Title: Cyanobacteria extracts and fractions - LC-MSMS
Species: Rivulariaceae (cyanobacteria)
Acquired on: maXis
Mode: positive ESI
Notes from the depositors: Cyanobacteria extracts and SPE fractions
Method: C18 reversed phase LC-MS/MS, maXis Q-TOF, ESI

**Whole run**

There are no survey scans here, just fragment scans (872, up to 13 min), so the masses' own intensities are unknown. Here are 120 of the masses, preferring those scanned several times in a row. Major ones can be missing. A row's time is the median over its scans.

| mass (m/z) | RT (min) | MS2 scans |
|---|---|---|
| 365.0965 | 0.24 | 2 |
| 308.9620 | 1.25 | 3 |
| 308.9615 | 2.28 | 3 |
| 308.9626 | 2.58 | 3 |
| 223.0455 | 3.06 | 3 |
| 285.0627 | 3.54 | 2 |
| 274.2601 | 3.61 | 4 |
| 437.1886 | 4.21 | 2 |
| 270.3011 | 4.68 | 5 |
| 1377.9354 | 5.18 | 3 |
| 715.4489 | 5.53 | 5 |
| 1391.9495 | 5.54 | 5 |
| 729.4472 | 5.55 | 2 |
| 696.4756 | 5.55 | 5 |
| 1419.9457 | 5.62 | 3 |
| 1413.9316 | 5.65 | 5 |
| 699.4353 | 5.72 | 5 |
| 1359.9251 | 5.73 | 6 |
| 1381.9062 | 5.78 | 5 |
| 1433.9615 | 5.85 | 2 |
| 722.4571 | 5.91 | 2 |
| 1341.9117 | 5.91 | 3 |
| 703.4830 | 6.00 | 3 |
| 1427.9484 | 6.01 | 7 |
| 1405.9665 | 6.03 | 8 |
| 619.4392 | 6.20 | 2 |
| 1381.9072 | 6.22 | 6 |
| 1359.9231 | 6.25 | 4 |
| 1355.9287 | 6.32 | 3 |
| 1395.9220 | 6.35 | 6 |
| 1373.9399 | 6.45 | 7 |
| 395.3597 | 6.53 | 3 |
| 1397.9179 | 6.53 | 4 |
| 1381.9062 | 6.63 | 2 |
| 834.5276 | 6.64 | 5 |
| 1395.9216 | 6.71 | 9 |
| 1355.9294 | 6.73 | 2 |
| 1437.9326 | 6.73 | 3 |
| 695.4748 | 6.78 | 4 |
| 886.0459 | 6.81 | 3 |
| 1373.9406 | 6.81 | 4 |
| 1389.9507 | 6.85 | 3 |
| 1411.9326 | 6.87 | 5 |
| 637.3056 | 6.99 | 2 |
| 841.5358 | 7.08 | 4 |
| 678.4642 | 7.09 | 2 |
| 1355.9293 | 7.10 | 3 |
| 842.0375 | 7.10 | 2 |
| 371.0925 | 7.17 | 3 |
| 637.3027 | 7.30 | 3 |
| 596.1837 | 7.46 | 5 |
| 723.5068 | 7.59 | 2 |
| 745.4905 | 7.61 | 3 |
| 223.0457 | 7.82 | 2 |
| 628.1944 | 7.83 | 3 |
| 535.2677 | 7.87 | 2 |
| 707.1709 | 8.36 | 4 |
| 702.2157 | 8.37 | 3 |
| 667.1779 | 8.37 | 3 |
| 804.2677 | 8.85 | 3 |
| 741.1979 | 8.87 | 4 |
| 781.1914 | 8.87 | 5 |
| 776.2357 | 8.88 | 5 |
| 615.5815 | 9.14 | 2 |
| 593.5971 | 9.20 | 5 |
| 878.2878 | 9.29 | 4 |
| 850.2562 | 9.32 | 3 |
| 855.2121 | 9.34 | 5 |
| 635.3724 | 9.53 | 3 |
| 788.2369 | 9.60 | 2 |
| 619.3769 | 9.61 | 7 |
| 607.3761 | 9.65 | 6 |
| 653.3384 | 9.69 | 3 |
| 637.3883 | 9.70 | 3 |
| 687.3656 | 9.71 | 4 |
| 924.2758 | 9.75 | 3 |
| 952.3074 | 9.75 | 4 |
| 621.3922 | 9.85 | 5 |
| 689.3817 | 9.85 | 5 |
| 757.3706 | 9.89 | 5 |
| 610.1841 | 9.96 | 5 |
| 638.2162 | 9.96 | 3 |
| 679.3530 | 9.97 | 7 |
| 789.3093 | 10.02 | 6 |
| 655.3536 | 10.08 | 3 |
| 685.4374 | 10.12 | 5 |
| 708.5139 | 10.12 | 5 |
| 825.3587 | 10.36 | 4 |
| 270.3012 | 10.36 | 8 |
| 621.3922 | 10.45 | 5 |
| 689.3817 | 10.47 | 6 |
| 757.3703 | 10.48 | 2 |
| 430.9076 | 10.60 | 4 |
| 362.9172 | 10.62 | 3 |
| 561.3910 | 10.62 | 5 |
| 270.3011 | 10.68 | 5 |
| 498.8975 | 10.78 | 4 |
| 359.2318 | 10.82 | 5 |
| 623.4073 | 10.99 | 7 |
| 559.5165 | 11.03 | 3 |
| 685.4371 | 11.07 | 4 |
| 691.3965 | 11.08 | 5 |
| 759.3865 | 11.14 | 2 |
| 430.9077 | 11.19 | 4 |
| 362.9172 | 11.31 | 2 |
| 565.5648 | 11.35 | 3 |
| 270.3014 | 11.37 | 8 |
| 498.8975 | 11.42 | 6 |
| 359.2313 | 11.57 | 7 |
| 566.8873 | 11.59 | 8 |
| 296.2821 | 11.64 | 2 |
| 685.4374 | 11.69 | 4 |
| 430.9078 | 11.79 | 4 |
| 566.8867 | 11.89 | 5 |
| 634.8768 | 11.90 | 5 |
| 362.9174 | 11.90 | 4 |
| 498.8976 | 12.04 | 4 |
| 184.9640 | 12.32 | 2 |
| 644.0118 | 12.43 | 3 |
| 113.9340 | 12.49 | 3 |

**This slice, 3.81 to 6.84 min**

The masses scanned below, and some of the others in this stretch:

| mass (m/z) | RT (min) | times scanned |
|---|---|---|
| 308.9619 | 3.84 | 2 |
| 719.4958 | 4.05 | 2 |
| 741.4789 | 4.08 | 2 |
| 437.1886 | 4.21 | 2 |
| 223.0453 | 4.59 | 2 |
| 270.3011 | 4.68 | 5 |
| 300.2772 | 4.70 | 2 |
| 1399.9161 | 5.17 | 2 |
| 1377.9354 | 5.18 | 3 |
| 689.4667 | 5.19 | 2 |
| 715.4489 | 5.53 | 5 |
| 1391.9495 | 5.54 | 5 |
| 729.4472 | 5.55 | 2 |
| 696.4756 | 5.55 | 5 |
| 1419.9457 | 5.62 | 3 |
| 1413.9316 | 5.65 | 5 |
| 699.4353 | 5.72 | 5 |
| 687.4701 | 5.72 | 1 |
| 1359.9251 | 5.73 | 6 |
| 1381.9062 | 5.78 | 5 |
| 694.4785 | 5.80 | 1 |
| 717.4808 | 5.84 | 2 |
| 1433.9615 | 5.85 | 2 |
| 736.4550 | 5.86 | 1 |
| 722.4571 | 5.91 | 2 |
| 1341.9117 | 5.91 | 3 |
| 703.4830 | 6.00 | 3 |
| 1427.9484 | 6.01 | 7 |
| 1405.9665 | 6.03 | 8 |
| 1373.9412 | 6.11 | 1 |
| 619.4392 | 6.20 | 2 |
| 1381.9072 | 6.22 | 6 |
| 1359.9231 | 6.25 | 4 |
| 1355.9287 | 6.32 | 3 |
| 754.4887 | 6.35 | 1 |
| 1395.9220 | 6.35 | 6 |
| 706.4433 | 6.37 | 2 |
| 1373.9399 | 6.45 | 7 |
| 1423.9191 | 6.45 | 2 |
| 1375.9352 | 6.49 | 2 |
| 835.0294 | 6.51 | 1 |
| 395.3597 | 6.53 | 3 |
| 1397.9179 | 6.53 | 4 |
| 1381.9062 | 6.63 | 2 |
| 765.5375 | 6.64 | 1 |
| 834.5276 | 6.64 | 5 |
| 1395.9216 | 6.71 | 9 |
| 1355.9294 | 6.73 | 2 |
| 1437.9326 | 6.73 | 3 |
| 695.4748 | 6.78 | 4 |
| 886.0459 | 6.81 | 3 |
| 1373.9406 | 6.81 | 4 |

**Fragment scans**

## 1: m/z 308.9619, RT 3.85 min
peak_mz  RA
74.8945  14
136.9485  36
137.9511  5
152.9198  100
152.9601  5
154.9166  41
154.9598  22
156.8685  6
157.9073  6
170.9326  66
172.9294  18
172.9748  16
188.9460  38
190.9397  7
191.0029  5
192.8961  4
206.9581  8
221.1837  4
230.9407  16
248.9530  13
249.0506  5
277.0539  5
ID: Reads as inorganic or metal-containing ion. Estimated probability 0.80.

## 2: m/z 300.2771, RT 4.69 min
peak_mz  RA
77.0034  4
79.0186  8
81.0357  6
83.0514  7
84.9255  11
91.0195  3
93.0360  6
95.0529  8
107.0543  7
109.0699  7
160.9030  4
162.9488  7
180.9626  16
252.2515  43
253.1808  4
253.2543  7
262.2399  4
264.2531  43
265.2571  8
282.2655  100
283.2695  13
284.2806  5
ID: Losses from the precursor: H2O to 282.2655, 2 H2O to 264.2531. Low-mass fragments fit 79.0186 C5H3O+.

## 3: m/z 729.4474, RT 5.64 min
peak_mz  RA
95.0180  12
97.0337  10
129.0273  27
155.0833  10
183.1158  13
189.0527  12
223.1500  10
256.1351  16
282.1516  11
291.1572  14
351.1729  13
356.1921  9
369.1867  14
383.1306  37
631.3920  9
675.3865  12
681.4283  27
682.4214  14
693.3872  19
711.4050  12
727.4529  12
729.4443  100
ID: Unknown.

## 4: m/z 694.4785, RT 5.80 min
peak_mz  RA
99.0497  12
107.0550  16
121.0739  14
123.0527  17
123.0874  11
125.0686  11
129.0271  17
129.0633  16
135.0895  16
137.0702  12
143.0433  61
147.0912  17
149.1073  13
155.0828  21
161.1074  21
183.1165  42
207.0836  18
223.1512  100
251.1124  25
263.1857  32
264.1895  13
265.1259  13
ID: Low-mass fragments fit 147.0912 C9H11N2+.

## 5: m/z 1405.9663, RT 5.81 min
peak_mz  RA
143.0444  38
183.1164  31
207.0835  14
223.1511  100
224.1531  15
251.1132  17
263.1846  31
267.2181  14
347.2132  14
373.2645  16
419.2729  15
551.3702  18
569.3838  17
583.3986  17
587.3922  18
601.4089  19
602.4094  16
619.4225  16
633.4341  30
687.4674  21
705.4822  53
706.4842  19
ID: Low-mass fragments fit 143.0444 C5H7N2O3+.

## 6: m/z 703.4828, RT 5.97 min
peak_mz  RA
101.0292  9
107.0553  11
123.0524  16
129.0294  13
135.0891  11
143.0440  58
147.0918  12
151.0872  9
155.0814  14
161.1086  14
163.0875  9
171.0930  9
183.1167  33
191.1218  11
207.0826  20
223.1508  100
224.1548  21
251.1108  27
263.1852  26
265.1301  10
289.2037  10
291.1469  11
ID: Low-mass fragments fit 143.0440 C5H7N2O3+.

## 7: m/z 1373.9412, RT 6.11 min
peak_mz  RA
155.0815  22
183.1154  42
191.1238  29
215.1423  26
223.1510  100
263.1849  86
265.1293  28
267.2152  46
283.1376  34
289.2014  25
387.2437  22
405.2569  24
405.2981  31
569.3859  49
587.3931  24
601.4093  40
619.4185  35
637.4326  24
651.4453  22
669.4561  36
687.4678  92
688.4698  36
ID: Composition C74H133O22+; not identified further. Some main peaks are unassigned, so the spectrum may be mixed.

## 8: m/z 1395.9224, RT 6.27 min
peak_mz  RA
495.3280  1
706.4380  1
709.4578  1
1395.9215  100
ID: Composition C74H132NaO22+; not identified further. Another ion of the same compound would help confirm this.

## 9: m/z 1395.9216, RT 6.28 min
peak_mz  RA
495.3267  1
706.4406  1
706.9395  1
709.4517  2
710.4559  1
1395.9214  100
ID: Composition C74H132NaO22+; not identified further. Another ion of the same compound would help confirm this.

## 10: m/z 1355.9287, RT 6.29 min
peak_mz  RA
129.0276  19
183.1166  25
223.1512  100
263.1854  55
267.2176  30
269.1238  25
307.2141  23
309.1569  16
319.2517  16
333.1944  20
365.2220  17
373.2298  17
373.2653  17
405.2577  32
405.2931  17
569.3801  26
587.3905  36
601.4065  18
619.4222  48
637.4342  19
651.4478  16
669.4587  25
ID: Composition C74H131O21+; not identified further. Some main peaks are unassigned, so the spectrum may be mixed.

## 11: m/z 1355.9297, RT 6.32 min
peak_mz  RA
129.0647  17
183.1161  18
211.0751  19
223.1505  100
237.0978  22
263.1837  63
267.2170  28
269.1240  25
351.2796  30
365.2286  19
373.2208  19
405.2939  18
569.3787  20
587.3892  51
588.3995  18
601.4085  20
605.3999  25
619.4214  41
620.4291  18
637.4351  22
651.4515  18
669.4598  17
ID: Composition C74H131O21+; not identified further. Some main peaks are unassigned, so the spectrum may be mixed.

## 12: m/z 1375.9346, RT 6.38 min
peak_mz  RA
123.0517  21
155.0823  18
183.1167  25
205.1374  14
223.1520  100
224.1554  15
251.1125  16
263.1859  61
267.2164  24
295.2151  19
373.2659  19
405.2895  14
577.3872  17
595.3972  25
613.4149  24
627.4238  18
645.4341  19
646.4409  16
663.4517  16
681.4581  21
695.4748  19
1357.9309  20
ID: Tentatively swinholide B, COC1CC(C)OC(CCC(C)C(O)C(C)C2OC(=O)C=CC(C)=CCC(O)CC3C=CCC(CC(OC)C(C)C(O)CC(O)C(C)C(C(C)C(O)C(C)CCC4CC(OC)CC(C)O4)OC(=O)C=CC(C)=CCC(O)CC4C=CCC(CC(OC)CC(O)CC(O)C2C)O4)O3)C1 or a related isomer (C77H130O20, [M+H]+). Some main peaks are unassigned, so the spectrum may be mixed.

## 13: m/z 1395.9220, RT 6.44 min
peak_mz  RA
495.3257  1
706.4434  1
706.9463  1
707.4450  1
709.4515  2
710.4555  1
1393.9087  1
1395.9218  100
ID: Composition C74H132NaO22+; not identified further. Another ion of the same compound would help confirm this.

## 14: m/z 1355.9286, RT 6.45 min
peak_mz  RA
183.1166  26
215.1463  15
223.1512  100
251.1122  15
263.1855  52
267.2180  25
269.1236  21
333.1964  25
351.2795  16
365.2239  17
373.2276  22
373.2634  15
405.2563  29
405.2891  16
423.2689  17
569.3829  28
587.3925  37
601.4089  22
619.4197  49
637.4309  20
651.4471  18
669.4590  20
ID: Composition C74H131O21+; not identified further. Some main peaks are unassigned, so the spectrum may be mixed.

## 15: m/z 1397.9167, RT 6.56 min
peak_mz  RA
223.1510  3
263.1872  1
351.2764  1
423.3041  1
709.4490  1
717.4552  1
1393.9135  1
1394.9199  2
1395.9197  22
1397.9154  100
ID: Elutes with scan 12, and together they fit one molecule, C77H130O20, as [M+H]+ there and [M+Na]+ here. The ion is then C77H130NaO20+.

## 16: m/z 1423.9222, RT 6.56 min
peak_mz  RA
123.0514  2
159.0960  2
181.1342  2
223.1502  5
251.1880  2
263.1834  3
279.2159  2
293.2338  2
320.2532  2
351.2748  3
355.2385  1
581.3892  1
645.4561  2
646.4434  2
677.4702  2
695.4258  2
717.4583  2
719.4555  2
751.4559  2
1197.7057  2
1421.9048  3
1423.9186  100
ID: Tentative composition C75H119N14O13+. This scan alone may not settle the call. Estimated probability 0.78.
Peak formulas, by exact mass:
181.1342 = C10H17N2O+
223.1502 = C6H19N6O3+
1423.9186 = precursor

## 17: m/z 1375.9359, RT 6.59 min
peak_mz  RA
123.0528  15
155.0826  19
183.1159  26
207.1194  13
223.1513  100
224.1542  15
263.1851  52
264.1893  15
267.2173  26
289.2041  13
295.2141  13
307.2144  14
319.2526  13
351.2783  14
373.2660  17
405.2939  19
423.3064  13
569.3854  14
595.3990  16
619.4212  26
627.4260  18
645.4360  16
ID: Composition C77H131O20+; not identified further. Some main peaks are unassigned, so the spectrum may be mixed.

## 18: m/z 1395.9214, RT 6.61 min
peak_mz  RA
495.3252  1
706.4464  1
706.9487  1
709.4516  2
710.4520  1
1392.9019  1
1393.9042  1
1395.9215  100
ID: Composition C74H132NaO22+; not identified further. Another ion of the same compound would help confirm this.

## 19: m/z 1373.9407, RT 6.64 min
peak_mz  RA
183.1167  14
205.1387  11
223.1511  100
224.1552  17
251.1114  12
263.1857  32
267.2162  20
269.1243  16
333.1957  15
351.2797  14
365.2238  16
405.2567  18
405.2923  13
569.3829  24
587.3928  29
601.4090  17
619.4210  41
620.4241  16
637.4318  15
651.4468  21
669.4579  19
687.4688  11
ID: Likely Symplocolide A, COC1CC(O)CC(=O)OC(C(C)C(O)C(C)CCC2CC(OC)CC(C)O2)C(C)C(O)CC(O)C(C)C(OC)CC2CC=CC(CC(OC)CC(O)CC(=O)OC(C(C)C(O)C(C)CCC3CC(OC)CC(C)O3)C(C)C(O)CC(O)C(C)C(OC)CC3CC=CC(C1)O3)O2 (C74H132O22, [M+H]+). Some main peaks are unassigned, so the spectrum may be mixed.

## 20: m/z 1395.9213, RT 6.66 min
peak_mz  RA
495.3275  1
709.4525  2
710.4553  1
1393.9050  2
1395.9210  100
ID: Composition C74H132NaO22+; not identified further. Another ion of the same compound would help confirm this.

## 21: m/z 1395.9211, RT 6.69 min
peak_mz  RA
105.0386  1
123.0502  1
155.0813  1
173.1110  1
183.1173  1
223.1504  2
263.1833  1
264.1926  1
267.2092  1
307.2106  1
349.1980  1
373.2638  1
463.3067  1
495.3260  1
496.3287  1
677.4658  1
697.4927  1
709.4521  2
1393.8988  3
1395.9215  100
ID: Composition C74H132NaO22+; not identified further. Another ion of the same compound would help confirm this.

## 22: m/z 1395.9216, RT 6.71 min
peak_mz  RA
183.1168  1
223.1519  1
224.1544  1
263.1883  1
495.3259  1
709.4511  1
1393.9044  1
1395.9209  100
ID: Likely Symplocolide A, COC1CC(O)CC(=O)OC(C(C)C(O)C(C)CCC2CC(OC)CC(C)O2)C(C)C(O)CC(O)C(C)C(OC)CC2CC=CC(CC(OC)CC(O)CC(=O)OC(C(C)C(O)C(C)CCC3CC(OC)CC(C)O3)C(C)C(O)CC(O)C(C)C(OC)CC3CC=CC(C1)O3)O2 (C74H132O22, [M+Na]+). Estimated probability 0.77. Class: Macrolides and analogues. Another ion of the same compound would help confirm this.
Peak formulas, by exact mass:
183.1168 = C14H15+
223.1519 = C10H23O5+
1395.9209 = precursor

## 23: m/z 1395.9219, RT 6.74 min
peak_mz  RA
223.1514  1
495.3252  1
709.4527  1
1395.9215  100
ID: Composition C74H132NaO22+; not identified further. Another ion of the same compound would help confirm this.

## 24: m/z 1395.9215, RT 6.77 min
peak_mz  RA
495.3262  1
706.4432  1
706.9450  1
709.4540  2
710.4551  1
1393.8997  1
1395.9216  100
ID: Composition C74H132NaO22+; not identified further. Another ion of the same compound would help confirm this.

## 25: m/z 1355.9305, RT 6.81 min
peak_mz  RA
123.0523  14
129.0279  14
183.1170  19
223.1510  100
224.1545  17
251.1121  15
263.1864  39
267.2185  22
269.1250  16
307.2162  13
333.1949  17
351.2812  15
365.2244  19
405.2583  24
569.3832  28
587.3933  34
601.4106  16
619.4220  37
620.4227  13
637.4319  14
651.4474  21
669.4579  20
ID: Composition C74H131O21+; not identified further. Some main peaks are unassigned, so the spectrum may be mixed.

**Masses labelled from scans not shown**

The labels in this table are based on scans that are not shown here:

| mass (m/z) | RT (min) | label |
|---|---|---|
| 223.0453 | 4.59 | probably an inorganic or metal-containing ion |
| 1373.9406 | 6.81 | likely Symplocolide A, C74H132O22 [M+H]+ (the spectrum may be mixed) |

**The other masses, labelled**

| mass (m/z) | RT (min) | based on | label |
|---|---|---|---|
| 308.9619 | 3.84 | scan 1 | probably an inorganic or metal-containing ion |
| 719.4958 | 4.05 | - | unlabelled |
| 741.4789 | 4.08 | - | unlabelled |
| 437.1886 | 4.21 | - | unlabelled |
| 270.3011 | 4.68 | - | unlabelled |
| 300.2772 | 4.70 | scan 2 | unlabelled |
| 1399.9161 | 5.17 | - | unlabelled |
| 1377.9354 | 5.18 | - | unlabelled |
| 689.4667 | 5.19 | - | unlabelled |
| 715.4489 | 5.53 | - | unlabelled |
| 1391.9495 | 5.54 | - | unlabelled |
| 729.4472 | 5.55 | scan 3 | unlabelled |
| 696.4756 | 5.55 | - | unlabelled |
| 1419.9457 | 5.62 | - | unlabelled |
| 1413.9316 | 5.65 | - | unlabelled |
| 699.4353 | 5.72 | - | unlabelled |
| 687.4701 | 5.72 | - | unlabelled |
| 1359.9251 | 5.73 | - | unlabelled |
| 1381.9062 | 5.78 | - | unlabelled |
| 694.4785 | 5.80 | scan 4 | unlabelled |
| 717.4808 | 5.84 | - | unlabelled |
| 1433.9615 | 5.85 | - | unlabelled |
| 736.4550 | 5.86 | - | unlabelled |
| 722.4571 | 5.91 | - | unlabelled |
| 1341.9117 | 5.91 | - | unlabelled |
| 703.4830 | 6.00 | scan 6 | unlabelled |
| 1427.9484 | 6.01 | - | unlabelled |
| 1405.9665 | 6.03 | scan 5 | unlabelled |
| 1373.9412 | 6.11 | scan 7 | probably C74H133O22+ (the spectrum may be mixed) |
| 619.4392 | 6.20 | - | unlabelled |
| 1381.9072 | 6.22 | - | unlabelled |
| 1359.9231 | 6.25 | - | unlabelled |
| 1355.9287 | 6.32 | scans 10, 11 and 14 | probably C74H131O21+ (the spectrum may be mixed) |
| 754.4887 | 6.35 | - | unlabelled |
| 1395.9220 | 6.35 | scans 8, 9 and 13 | probably C74H132NaO22+ |
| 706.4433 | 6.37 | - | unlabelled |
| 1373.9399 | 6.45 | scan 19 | likely Symplocolide A, C74H132O22 [M+H]+ (the spectrum may be mixed) |
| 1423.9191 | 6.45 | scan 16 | tentatively C75H119N14O13+ |
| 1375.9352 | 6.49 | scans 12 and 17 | tentatively swinholide B or an isomer, C77H130O20 [M+H]+ (the spectrum may be mixed) |
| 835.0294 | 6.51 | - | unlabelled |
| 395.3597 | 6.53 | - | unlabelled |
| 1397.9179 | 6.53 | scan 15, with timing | probably [M+Na]+ of the molecule that gives 1375.9352 (tentatively swinholide B or an isomer) |
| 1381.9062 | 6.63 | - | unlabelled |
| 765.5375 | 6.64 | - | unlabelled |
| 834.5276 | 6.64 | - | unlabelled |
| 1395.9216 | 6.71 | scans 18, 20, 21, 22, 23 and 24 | likely Symplocolide A, C74H132O22 [M+Na]+ |
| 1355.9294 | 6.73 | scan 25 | probably C74H131O21+ (the spectrum may be mixed) |
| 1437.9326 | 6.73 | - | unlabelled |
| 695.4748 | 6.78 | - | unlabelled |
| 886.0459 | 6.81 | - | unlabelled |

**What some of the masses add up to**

- At 6.49 min, 2 masses probably come from one molecule, tentatively swinholide B or an isomer (C77H130O20): 1375.9352 [M+H]+ and 1397.9179 [M+Na]+.